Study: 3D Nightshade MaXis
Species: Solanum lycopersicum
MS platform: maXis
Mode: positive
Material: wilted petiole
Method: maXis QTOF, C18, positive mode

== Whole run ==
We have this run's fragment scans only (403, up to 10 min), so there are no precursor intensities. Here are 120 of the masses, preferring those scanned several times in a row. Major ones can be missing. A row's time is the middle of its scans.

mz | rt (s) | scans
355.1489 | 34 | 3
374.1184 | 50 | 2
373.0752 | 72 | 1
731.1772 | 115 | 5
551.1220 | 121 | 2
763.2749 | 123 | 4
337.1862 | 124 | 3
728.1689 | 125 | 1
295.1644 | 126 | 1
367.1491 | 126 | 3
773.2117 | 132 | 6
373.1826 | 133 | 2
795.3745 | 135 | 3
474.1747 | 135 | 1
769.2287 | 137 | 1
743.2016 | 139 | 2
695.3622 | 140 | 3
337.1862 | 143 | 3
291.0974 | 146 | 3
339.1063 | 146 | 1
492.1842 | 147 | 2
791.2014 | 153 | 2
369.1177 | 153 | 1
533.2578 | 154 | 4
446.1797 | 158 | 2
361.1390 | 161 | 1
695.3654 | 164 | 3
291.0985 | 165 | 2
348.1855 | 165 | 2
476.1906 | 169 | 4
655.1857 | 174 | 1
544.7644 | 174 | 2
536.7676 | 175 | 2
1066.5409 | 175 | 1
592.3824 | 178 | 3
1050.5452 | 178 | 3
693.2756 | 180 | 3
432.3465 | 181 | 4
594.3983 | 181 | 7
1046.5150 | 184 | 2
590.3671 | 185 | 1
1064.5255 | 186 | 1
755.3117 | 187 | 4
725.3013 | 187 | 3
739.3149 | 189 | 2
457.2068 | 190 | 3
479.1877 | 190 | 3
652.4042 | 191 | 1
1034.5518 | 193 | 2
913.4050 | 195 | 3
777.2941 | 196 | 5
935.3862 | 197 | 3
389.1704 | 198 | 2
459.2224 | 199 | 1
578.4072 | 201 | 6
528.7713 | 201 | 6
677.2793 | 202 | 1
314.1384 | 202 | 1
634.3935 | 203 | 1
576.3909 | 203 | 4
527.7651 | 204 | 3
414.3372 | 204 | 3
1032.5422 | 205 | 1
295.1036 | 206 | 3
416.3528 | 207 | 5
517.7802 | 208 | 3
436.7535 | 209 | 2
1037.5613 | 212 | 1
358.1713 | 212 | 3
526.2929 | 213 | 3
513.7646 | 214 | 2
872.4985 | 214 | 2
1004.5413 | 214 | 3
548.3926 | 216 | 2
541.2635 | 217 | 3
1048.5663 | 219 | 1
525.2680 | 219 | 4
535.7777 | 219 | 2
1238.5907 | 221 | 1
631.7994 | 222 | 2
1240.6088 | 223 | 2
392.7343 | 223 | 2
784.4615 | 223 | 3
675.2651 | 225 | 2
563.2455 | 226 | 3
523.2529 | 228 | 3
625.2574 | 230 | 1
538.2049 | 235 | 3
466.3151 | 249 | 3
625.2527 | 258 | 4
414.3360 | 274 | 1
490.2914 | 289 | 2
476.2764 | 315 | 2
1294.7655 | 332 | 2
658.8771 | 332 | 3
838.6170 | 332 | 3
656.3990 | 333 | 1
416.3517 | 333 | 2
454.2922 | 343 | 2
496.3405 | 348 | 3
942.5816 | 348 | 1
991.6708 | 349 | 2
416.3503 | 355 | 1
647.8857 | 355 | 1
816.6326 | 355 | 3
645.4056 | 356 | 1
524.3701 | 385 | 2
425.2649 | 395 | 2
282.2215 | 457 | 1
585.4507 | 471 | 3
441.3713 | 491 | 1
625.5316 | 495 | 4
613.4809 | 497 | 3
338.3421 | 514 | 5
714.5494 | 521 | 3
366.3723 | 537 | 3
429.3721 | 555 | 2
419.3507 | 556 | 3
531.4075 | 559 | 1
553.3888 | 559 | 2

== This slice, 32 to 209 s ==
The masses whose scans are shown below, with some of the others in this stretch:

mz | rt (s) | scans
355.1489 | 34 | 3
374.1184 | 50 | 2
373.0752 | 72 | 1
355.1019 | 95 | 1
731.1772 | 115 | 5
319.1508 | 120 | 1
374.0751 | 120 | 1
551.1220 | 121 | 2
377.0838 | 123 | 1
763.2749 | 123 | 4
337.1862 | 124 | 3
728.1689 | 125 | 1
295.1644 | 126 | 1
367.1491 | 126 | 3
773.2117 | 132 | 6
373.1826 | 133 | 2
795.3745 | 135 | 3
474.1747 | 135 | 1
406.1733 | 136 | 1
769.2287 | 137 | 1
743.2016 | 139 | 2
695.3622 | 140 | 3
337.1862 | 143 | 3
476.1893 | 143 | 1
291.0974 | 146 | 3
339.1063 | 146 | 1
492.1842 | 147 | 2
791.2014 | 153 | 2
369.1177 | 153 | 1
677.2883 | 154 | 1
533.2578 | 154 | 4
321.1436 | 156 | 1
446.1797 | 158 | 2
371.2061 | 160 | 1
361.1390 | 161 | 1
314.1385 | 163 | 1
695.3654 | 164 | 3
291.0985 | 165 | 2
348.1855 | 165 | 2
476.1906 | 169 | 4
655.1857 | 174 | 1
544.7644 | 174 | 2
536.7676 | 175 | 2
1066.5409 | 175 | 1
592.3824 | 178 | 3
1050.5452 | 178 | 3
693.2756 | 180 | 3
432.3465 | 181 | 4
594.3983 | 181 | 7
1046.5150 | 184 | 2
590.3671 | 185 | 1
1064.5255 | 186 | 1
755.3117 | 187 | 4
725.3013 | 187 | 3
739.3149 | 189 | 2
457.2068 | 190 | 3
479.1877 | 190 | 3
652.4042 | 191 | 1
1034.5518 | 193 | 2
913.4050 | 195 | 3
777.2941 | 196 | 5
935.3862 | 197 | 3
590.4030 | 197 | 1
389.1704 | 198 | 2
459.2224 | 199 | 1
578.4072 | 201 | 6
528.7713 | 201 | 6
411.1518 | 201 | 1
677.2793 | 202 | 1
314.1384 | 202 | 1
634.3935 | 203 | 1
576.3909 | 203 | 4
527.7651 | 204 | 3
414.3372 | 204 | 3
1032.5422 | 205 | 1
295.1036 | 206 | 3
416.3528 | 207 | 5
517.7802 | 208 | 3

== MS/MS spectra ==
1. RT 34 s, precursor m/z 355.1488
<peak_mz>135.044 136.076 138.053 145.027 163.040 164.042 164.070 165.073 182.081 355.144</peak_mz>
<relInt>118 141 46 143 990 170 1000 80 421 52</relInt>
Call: Formula: undetermined. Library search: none.

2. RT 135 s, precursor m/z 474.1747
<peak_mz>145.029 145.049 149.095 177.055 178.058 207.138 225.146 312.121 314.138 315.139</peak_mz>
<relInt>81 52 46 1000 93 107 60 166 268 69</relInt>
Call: Tentative composition C24H28NO9+. (p = 0.73).
Fragment ions: m/z 145.029 C9H5O2+; m/z 145.049 C6H9O4+; m/z 177.055 C10H9O3+; m/z 207.138 C13H19O2+; m/z 312.121 C15H20O7+•; m/z 314.138 C18H20NO4+

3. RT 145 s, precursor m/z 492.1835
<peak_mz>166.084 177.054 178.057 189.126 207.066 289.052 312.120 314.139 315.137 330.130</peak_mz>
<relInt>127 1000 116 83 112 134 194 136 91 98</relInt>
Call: Neutral losses: C6H12O6 to 312.120. Formula: undetermined. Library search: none.

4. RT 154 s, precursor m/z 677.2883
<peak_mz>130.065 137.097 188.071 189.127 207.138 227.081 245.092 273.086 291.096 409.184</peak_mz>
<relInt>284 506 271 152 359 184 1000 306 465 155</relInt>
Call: Low-mass fragments fit 137.097 C9H13O+, 130.065 C9H8N+. Often a marker: 130.065 (indole methylene); isomers are possible. Formula: undetermined. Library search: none.

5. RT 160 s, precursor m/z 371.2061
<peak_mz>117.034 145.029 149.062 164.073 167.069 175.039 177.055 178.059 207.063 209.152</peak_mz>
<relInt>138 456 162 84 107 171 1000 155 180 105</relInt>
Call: Tentative composition C19H31O7+. This ion alone may not settle the call. (p = 0.75).
Fragment ions: m/z 117.034 C8H5O+; m/z 145.029 C9H5O2+; m/z 175.039 C10H7O3+; m/z 177.055 C10H9O3+

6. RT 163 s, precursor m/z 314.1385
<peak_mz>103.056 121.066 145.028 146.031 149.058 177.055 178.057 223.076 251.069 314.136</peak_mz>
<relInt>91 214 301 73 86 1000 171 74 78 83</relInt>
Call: Formula: undetermined. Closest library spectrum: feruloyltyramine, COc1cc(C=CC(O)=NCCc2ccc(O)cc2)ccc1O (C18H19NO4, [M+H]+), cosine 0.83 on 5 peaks; too weak to name it.

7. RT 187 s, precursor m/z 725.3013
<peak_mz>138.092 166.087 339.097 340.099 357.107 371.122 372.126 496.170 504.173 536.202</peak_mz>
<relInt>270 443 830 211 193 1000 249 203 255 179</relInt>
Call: Low-mass fragments fit 138.092 C8H12NO+. Formula: undetermined. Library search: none.

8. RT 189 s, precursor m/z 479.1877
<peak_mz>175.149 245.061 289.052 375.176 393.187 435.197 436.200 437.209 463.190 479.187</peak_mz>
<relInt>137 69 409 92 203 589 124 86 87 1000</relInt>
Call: Tentative composition C22H32NaO10+. A better scan would help confirm this.

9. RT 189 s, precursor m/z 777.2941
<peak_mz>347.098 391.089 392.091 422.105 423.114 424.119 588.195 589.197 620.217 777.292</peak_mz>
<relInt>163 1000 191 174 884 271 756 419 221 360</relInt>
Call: Tentative composition C36H50NaO17+. This ion alone may not settle the call. (p = 0.59).
Fragment ions: m/z 347.098 C14H19O10+; m/z 391.089 C15H19O12+; m/z 777.292 C36H50NaO17+ (precursor)

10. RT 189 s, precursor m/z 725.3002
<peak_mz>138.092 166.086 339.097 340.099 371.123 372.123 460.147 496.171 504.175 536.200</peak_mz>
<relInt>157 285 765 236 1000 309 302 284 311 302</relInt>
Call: Low-mass fragments fit 138.092 C8H12NO+. Formula candidates: C29H50N4O15P+ 0.10. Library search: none.

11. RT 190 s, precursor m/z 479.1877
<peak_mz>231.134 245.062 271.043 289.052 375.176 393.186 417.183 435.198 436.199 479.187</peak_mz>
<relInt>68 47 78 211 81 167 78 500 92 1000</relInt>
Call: The ion is C22H32NaO10+. A better scan would help confirm this.

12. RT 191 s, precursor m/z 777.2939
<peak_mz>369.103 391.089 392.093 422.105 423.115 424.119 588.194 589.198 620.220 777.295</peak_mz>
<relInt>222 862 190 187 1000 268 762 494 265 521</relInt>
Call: Tentative composition C36H50NaO17+. This ion alone may not settle the call. (p = 0.64).
Fragment ions: m/z 369.103 C13H21O12+; m/z 391.089 C15H19O12+; m/z 777.295 C36H50NaO17+ (precursor)

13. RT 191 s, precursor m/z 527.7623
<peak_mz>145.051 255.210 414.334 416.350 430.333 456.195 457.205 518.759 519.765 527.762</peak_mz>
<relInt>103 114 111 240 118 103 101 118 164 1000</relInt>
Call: Low-mass fragments fit 145.051 C7H5N4+. Formula: undetermined. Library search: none.

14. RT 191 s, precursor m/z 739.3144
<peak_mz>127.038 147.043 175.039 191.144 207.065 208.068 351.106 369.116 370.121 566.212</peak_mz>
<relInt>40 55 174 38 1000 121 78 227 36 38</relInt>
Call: C36H51O16+; most likely C36H50O16 as [M+H]+. No structure assigned. (p = 0.76).
Fragment ions: m/z 147.043 C9H7O2+; m/z 175.039 C10H7O3+; m/z 207.065 C11H11O4+; m/z 351.106 C17H19O8+

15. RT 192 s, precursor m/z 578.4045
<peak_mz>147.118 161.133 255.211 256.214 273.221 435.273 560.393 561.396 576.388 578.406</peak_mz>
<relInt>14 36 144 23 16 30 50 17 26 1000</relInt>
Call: [M+H]+ of C33H55NO7; probably CC1CCC2(NC1)OC1CC3C4CCC5CC(OC6OC(CO)C(O)C(O)C6O)CCC5(C)C4CCC3(C)C1C2C or a near isomer. (p = 0.71). Likely class: Steroids and steroid derivatives.
Fragment ions: m/z 147.118 C11H15+; m/z 161.133 C12H17+; m/z 255.211 C19H27+; m/z 273.221 C19H29O+; m/z 435.273 C25H39O6+; m/z 560.393 C33H54NO6+ loss of H2O; m/z 578.406 C33H56NO7+ (precursor)

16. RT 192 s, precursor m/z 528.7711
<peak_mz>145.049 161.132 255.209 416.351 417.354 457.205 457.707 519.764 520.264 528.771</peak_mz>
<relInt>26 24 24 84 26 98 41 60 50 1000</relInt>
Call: Low-mass fragments fit 161.132 C12H17+. Formula: undetermined. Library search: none.

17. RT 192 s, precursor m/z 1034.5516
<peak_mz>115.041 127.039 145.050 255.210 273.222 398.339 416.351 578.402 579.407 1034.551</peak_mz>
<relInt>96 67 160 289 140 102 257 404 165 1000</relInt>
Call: [M+H]+ of C50H83NO21; probably Tomatine, CC1CCC2(NC1)OC1CC3C4CCC5CC(OC6OC(CO)C(OC7OC(CO)C(O)C(OC8OCC(O)C(O)C8O)C7OC7OC(CO)C(O)C(O)C7O)C(O)C6O)CCC5(C)C4CCC3(C)C1C2C or a near isomer. (p = 0.81).
Fragment ions: m/z 127.039 C6H7O3+; m/z 145.050 C6H9O4+; m/z 255.210 C19H27+; m/z 273.222 C19H29O+; m/z 1034.551 C50H84NO21+ (precursor)

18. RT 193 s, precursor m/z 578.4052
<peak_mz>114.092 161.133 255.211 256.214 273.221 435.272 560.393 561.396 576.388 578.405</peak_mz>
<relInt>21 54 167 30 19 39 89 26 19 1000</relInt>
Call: [M+H]+ of C33H55NO7; probably CC1CCC2(NC1)OC1CC3C4CCC5CC(OC6OC(CO)C(O)C(O)C6O)CCC5(C)C4CCC3(C)C1C2C or a near isomer. (p = 0.71). Likely class: Steroids and steroid derivatives.
Fragment ions: m/z 114.092 C6H12NO+; m/z 161.133 C12H17+; m/z 255.211 C19H27+; m/z 273.221 C19H29O+; m/z 560.393 C33H54NO6+ loss of H2O; m/z 578.405 C33H56NO7+ (precursor)

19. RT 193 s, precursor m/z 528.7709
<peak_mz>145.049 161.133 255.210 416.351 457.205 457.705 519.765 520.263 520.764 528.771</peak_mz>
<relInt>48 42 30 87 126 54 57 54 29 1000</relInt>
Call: Low-mass fragments fit 161.133 C12H17+. Formula: undetermined. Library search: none.

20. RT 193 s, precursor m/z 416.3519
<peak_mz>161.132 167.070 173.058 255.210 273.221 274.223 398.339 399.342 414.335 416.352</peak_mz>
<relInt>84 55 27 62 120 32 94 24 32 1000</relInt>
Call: The ion is C27H46NO2+. A better scan would help confirm this.

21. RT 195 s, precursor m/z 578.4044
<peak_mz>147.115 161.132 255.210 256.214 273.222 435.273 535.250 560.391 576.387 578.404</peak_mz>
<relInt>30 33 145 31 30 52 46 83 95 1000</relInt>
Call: The ion is C33H56NO7+. A better scan would help confirm this.

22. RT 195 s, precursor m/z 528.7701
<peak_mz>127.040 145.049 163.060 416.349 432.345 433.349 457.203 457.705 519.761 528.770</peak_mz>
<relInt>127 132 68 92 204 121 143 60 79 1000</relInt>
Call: Formula: undetermined. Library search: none.

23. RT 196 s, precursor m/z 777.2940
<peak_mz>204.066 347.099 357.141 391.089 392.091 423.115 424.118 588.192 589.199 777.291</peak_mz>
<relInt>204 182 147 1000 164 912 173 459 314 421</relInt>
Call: Tentative composition C36H50NaO17+. This ion alone may not settle the call. (p = 0.56).
Fragment ions: m/z 347.099 C14H19O10+; m/z 357.141 C13H25O11+; m/z 391.089 C15H19O12+; m/z 777.291 C36H50NaO17+ (precursor)

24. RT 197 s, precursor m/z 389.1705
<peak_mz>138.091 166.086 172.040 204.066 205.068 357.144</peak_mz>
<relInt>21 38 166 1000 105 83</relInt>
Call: C20H25N2O6+; most likely C20H24N2O6 as [M+H]+. No structure assigned. (p = 0.73).
Fragment ions: m/z 172.040 C10H6NO2+; m/z 204.066 C11H10NO3+; m/z 357.144 C19H21N2O5+ loss of CH4O

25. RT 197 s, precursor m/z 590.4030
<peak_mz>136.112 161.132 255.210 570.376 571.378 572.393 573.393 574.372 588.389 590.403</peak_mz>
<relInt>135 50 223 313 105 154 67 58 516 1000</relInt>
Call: Neutral losses: H2O to 572.393. Low-mass fragments fit 161.132 C12H17+, 136.112 C9H14N+. Formula: undetermined. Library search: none.

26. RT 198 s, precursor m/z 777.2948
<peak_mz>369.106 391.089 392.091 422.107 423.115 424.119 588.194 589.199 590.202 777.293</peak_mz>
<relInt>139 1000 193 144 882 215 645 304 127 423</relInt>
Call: Tentative composition C36H50NaO17+. This ion alone may not settle the call. (p = 0.56).
Fragment ions: m/z 391.089 C15H19O12+; m/z 777.293 C36H50NaO17+ (precursor)

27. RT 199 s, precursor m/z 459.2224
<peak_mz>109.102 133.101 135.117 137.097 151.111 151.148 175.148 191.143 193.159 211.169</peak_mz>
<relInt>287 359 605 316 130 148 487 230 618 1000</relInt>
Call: Tentatively CC1=CC(=O)CC(C)(C)C1CCC(C)OC1OC(COC(=O)CC(=O)O)C(O)C(O)C1O or a related isomer (C22H34O10, [M+H]+). (p = 0.67). Likely class: Fatty Acyls.
Fragment ions: m/z 109.102 C8H13+; m/z 133.101 C10H13+; m/z 135.117 C10H15+; m/z 137.097 C9H13O+; m/z 151.111 C10H15O+; m/z 151.148 C11H19+; m/z 175.148 C13H19+; m/z 191.143 C13H19O+; m/z 193.159 C13H21O+; m/z 211.169 C13H23O2+

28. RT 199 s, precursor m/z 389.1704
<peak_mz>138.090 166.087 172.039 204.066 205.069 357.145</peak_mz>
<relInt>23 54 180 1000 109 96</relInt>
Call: C20H25N2O6+; most likely C20H24N2O6 as [M+H]+. No structure assigned. (p = 0.73).
Fragment ions: m/z 166.087 C9H12NO2+; m/z 172.039 C10H6NO2+; m/z 204.066 C11H10NO3+; m/z 357.145 C19H21N2O5+ loss of CH4O

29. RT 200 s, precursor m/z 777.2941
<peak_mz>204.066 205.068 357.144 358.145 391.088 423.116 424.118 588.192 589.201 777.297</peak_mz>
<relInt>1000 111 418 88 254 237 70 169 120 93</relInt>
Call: Tentative composition C36H50NaO17+. This ion alone may not settle the call. Much of the strong signal is not assigned to this ion.

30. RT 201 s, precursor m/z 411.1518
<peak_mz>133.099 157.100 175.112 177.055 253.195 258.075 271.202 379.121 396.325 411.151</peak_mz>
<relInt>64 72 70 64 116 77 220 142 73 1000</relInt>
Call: Elutes with scan 24, and the two masses fit one molecule, C20H24N2O6, as [M+H]+ there and [M+Na]+ here. So this ion is probably C20H24N2NaO6+.

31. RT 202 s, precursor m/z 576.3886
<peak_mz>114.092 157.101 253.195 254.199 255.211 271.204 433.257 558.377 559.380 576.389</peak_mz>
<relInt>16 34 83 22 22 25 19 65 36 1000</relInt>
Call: Tentatively 3beta-{O-glucopyranosyloxy}-22alphaN-spirosol-5-ene, CC1CCC2(NC1)OC1CC3C4CC=C5CC(OC6OC(CO)C(O)C(O)C6O)CCC5(C)C4CCC3(C)C1C2C or a related isomer (C33H53NO7, [M+H]+). (p = 0.54). Likely class: Steroids and steroid derivatives.
Fragment ions: m/z 114.092 C6H12NO+; m/z 157.101 C12H13+; m/z 253.195 C19H25+; m/z 255.211 C19H27+; m/z 433.257 C25H37O6+; m/z 558.377 C33H52NO6+ loss of H2O; m/z 576.389 C33H54NO7+ (precursor)

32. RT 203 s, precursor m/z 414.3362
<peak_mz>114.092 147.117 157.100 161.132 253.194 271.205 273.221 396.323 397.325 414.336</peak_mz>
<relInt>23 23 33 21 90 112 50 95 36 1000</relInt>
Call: Tentative composition C27H44NO2+. A better scan would help confirm this.

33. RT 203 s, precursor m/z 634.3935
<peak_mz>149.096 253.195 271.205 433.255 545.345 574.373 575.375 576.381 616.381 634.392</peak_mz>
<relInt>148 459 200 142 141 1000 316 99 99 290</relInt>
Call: C35H56NO9+; most likely C35H55NO9 as [M+H]+. No structure assigned. A better scan would help confirm this. (p = 0.75).
Candidates for C35H55NO9 [M+H]+, with the chance of each: CC(=O)OC1CC(C)CNC12OC1CC3C4CC=C5CC(OC6OC(CO)C(O)C(O)C6O)CCC5(C)C4CCC3(C)C1C2C (in silico), p=0.10; not listed, p=0.90
Fragment ions: m/z 149.096 C10H13O+; m/z 253.195 C19H25+; m/z 271.205 C19H27O+; m/z 574.373 C33H52NO7+ loss of C2H4O2; m/z 634.392 C35H56NO9+ (precursor)

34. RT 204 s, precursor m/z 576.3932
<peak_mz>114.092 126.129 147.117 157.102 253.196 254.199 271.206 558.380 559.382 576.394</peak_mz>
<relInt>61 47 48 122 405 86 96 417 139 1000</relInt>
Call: Low-mass fragments fit 157.102 C12H13+, 147.117 C11H15+, 126.129 C8H16N+, 114.092 C6H12NO+. Formula: undetermined. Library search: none.

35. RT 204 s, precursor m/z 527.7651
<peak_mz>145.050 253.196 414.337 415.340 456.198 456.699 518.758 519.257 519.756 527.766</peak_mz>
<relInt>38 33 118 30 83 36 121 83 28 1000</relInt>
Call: Formula: undetermined. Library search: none.

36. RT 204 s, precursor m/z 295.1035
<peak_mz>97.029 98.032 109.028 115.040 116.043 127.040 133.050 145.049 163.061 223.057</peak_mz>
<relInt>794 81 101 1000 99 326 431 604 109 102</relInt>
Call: C11H19O9+; most likely C11H18O9 as [M+H]+. No structure assigned. (p = 0.82).
Candidates for C11H20O10 [M+H-H2O]+, with the chance of each: Vicianose, OC1COC(OCC2OC(O)C(O)C(O)C2O)C(O)C1O, p=0.12; not listed, p=0.88
Fragment ions: m/z 97.029 C5H5O2+; m/z 109.028 C6H5O2+; m/z 115.040 C5H7O3+; m/z 127.040 C6H7O3+; m/z 133.050 C5H9O4+; m/z 145.049 C6H9O4+; m/z 163.061 C6H11O5+

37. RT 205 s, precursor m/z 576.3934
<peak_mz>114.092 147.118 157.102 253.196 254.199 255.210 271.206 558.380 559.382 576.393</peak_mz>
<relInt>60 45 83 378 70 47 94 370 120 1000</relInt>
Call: Low-mass fragments fit 147.118 C11H15+, 114.092 C6H12NO+. Formula: undetermined. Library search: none.

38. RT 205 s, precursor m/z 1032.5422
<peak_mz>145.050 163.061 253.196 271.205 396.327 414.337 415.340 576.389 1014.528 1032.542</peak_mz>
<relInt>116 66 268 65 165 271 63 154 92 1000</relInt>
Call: [M+H]+ of C50H81NO21; probably Dehydrotomatine, CC1CCC2(NC1)OC1CC3C4CC=C5CC(OC6OC(CO)C(OC7OC(CO)C(O)C(OC8OCC(O)C(O)C8O)C7OC7OC(CO)C(O)C(O)C7O)C(O)C6O)CCC5(C)C4CCC3(C)C1C2C or a near isomer. (p = 0.76). Likely class: Steroids and steroid derivatives.
Candidates for C50H81NO21 [M+H]+, with the chance of each: Dehydrotomatine, CC1CCC2(NC1)OC1CC3C4CC=C5CC(OC6OC(CO)C(OC7OC(CO)C(O)C(OC8OCC(O)C(O)C8O)C7OC7OC(CO)C(O)C(O)C7O)C(O)C6O)CCC5(C)C4CCC3(C)C1C2C, p=0.44; not listed, p=0.56
Fragment ions: m/z 145.050 C6H9O4+; m/z 163.061 C6H11O5+; m/z 253.196 C19H25+; m/z 271.205 C19H27O+; m/z 396.327 C27H42NO+; m/z 414.337 C27H44NO2+; m/z 576.389 C33H54NO7+; m/z 1014.528 C50H80NO20+ loss of H2O; m/z 1032.542 C50H82NO21+ (precursor)

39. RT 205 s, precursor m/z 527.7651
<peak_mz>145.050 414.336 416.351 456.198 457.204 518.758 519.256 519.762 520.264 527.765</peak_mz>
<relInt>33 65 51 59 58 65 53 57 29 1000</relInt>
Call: Formula: undetermined. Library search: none.

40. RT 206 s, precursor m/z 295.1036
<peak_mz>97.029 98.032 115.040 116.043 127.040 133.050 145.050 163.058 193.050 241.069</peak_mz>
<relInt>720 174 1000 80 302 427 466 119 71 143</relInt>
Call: C11H19O9+; most likely C11H18O9 as [M+H]+. No structure assigned. (p = 0.82).
Candidates for C11H20O10 [M+H-H2O]+, with the chance of each: Vicianose, OC1COC(OCC2OC(O)C(O)C(O)C2O)C(O)C1O, p=0.12; not listed, p=0.88
Fragment ions: m/z 97.029 C5H5O2+; m/z 115.040 C5H7O3+; m/z 127.040 C6H7O3+; m/z 133.050 C5H9O4+; m/z 145.050 C6H9O4+; m/z 193.050 C10H9O4+

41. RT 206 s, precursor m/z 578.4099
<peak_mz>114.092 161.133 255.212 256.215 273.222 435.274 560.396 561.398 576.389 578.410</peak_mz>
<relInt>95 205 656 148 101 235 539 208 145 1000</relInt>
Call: Low-mass fragments fit 161.133 C12H17+, 114.092 C6H12NO+. Formula: undetermined. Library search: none.

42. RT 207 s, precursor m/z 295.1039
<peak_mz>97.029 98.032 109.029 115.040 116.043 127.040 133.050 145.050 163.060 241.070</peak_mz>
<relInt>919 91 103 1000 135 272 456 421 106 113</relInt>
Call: C11H19O9+; most likely C11H18O9 as [M+H]+. No structure assigned. (p = 0.82).
Candidates for C11H20O10 [M+H-H2O]+, with the chance of each: Vicianose, OC1COC(OCC2OC(O)C(O)C(O)C2O)C(O)C1O, p=0.12; not listed, p=0.88
Fragment ions: m/z 97.029 C5H5O2+; m/z 109.029 C6H5O2+; m/z 115.040 C5H7O3+; m/z 133.050 C5H9O4+; m/z 145.050 C6H9O4+; m/z 163.060 C6H11O5+

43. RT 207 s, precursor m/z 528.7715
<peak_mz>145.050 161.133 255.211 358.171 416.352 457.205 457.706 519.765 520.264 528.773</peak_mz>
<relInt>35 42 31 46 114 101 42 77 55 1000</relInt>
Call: Low-mass fragments fit 161.133 C12H17+. Formula: undetermined. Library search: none.

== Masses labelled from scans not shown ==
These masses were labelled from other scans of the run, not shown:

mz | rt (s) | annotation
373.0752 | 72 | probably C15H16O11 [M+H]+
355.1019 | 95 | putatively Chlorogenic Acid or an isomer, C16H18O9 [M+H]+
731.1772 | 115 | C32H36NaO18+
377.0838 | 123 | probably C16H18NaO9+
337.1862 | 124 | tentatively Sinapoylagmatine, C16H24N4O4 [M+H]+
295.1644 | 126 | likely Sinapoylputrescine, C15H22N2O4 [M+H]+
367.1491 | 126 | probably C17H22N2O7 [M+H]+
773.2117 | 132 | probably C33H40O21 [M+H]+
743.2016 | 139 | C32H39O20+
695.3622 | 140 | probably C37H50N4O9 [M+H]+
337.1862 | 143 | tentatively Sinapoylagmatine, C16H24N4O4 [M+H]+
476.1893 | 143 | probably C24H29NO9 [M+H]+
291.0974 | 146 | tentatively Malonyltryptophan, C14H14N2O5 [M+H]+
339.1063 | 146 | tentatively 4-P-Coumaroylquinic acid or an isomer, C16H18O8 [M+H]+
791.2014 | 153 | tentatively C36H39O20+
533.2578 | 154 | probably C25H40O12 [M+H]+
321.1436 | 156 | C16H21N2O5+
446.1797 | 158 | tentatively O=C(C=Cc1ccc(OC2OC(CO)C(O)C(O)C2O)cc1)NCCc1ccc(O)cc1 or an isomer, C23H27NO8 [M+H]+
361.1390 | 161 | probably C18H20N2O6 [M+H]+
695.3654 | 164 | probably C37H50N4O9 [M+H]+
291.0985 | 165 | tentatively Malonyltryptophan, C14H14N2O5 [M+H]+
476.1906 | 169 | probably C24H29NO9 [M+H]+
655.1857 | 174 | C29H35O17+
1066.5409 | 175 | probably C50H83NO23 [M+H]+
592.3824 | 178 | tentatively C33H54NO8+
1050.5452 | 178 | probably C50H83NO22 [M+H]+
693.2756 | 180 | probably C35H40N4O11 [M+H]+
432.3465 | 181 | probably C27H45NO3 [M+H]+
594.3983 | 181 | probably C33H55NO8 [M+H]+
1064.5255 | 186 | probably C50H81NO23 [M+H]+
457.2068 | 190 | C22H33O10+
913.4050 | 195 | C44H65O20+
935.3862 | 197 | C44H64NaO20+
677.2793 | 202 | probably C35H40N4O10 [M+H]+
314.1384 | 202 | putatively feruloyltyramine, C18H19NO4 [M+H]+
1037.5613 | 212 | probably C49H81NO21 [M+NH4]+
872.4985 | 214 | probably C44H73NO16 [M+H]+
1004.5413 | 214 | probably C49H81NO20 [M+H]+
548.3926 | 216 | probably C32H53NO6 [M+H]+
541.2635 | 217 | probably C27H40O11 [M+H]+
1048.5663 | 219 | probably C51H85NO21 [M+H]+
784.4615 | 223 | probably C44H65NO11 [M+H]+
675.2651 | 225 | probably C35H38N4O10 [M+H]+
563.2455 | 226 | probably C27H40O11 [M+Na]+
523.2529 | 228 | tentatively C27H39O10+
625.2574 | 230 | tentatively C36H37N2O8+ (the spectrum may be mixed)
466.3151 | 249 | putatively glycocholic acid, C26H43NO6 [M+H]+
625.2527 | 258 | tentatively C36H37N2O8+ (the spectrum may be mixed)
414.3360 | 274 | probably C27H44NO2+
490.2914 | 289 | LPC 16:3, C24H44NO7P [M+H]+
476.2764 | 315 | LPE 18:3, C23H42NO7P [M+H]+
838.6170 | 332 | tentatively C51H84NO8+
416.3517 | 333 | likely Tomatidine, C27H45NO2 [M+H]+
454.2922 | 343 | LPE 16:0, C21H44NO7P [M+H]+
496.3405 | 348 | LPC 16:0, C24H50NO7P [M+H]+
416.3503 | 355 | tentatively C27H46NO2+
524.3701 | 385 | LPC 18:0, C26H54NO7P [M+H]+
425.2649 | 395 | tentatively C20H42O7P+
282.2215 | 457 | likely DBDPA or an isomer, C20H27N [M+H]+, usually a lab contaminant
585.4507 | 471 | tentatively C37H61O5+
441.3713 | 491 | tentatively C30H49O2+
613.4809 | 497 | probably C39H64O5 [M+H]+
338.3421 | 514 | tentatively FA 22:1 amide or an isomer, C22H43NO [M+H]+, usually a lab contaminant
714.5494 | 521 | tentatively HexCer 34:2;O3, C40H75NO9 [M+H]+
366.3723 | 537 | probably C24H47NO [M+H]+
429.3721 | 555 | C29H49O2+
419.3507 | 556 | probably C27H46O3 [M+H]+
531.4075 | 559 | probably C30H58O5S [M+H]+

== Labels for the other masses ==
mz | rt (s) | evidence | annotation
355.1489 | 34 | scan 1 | no label
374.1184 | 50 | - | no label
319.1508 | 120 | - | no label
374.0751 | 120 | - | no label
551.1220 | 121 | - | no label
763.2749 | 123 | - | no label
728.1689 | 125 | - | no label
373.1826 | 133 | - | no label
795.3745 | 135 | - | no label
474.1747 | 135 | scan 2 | tentatively C24H28NO9+
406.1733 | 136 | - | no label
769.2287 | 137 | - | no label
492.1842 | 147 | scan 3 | no label
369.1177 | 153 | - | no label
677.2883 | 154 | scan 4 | no label
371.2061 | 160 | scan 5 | tentatively C19H31O7+
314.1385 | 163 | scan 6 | no label
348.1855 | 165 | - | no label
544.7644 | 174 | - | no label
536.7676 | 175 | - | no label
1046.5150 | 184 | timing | probably [M+H-H2O]+ of the molecule that gives 1064.5255 (C50H81NO23)
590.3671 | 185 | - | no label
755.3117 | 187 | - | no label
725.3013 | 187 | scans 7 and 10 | no label
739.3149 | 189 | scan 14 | probably C36H50O16 [M+H]+
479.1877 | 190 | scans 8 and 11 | tentatively C22H32NaO10+
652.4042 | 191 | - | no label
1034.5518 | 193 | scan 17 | likely Tomatine or an isomer, C50H83NO21 [M+H]+
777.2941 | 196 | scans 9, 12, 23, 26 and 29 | tentatively C36H50NaO17+
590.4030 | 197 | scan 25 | no label
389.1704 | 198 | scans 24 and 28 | probably C20H24N2O6 [M+H]+
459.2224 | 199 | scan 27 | tentatively CC1=CC(=O)CC(C)(C)C1CCC(C)OC1OC(COC(=O)CC(=O)O)C(O)C(O)C1O or an isomer, C22H34O10 [M+H]+
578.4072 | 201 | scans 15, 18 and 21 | likely CC1CCC2(NC1)OC1CC3C4CCC5CC(OC6OC(CO)C(O)C(O)C6O)CCC5(C)C4CCC3(C)C1C2C or an isomer, C33H55NO7 [M+H]+
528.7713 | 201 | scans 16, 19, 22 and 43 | no label
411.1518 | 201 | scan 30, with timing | probably [M+Na]+ of the molecule that gives 389.1704 (C20H24N2O6)
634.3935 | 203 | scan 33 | probably C35H55NO9 [M+H]+
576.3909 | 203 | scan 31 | tentatively 3beta-{O-glucopyranosyloxy}-22alphaN-spirosol-5-ene or an isomer, C33H53NO7 [M+H]+
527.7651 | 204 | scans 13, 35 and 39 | no label
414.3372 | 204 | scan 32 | tentatively C27H44NO2+
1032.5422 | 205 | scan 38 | likely Dehydrotomatine or an isomer, C50H81NO21 [M+H]+
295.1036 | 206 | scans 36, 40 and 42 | probably C11H18O9 [M+H]+
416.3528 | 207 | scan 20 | probably C27H46NO2+
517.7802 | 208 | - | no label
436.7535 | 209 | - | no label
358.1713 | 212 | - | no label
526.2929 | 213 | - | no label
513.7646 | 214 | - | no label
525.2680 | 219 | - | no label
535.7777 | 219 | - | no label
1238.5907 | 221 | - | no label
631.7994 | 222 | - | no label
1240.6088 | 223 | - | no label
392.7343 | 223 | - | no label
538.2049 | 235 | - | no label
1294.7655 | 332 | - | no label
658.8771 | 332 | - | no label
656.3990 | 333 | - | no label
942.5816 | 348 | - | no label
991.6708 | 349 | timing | probably [2M+H]+ of the molecule that gives 496.3405 (LPC 16:0)
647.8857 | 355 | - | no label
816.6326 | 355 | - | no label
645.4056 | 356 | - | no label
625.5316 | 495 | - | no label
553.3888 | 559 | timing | probably [M+Na]+ of the molecule that gives 531.4075 (C30H58O5S)

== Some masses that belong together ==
- At 186 s, 2 masses probably come from one molecule, C50H81NO23: 1064.5255 [M+H]+ and 1046.5150 [M+H-H2O]+.
- At 198 s, 2 masses probably come from one molecule, C20H24N2O6: 389.1704 [M+H]+ and 411.1518 [M+Na]+.
- At 348 s, 2 masses probably come from one molecule, LPC 16:0 (C24H50NO7P): 496.3405 [M+H]+ and 991.6708 [2M+H]+.
- At 559 s, 2 masses probably come from one molecule, C30H58O5S: 531.4075 [M+H]+ and 553.3888 [M+Na]+.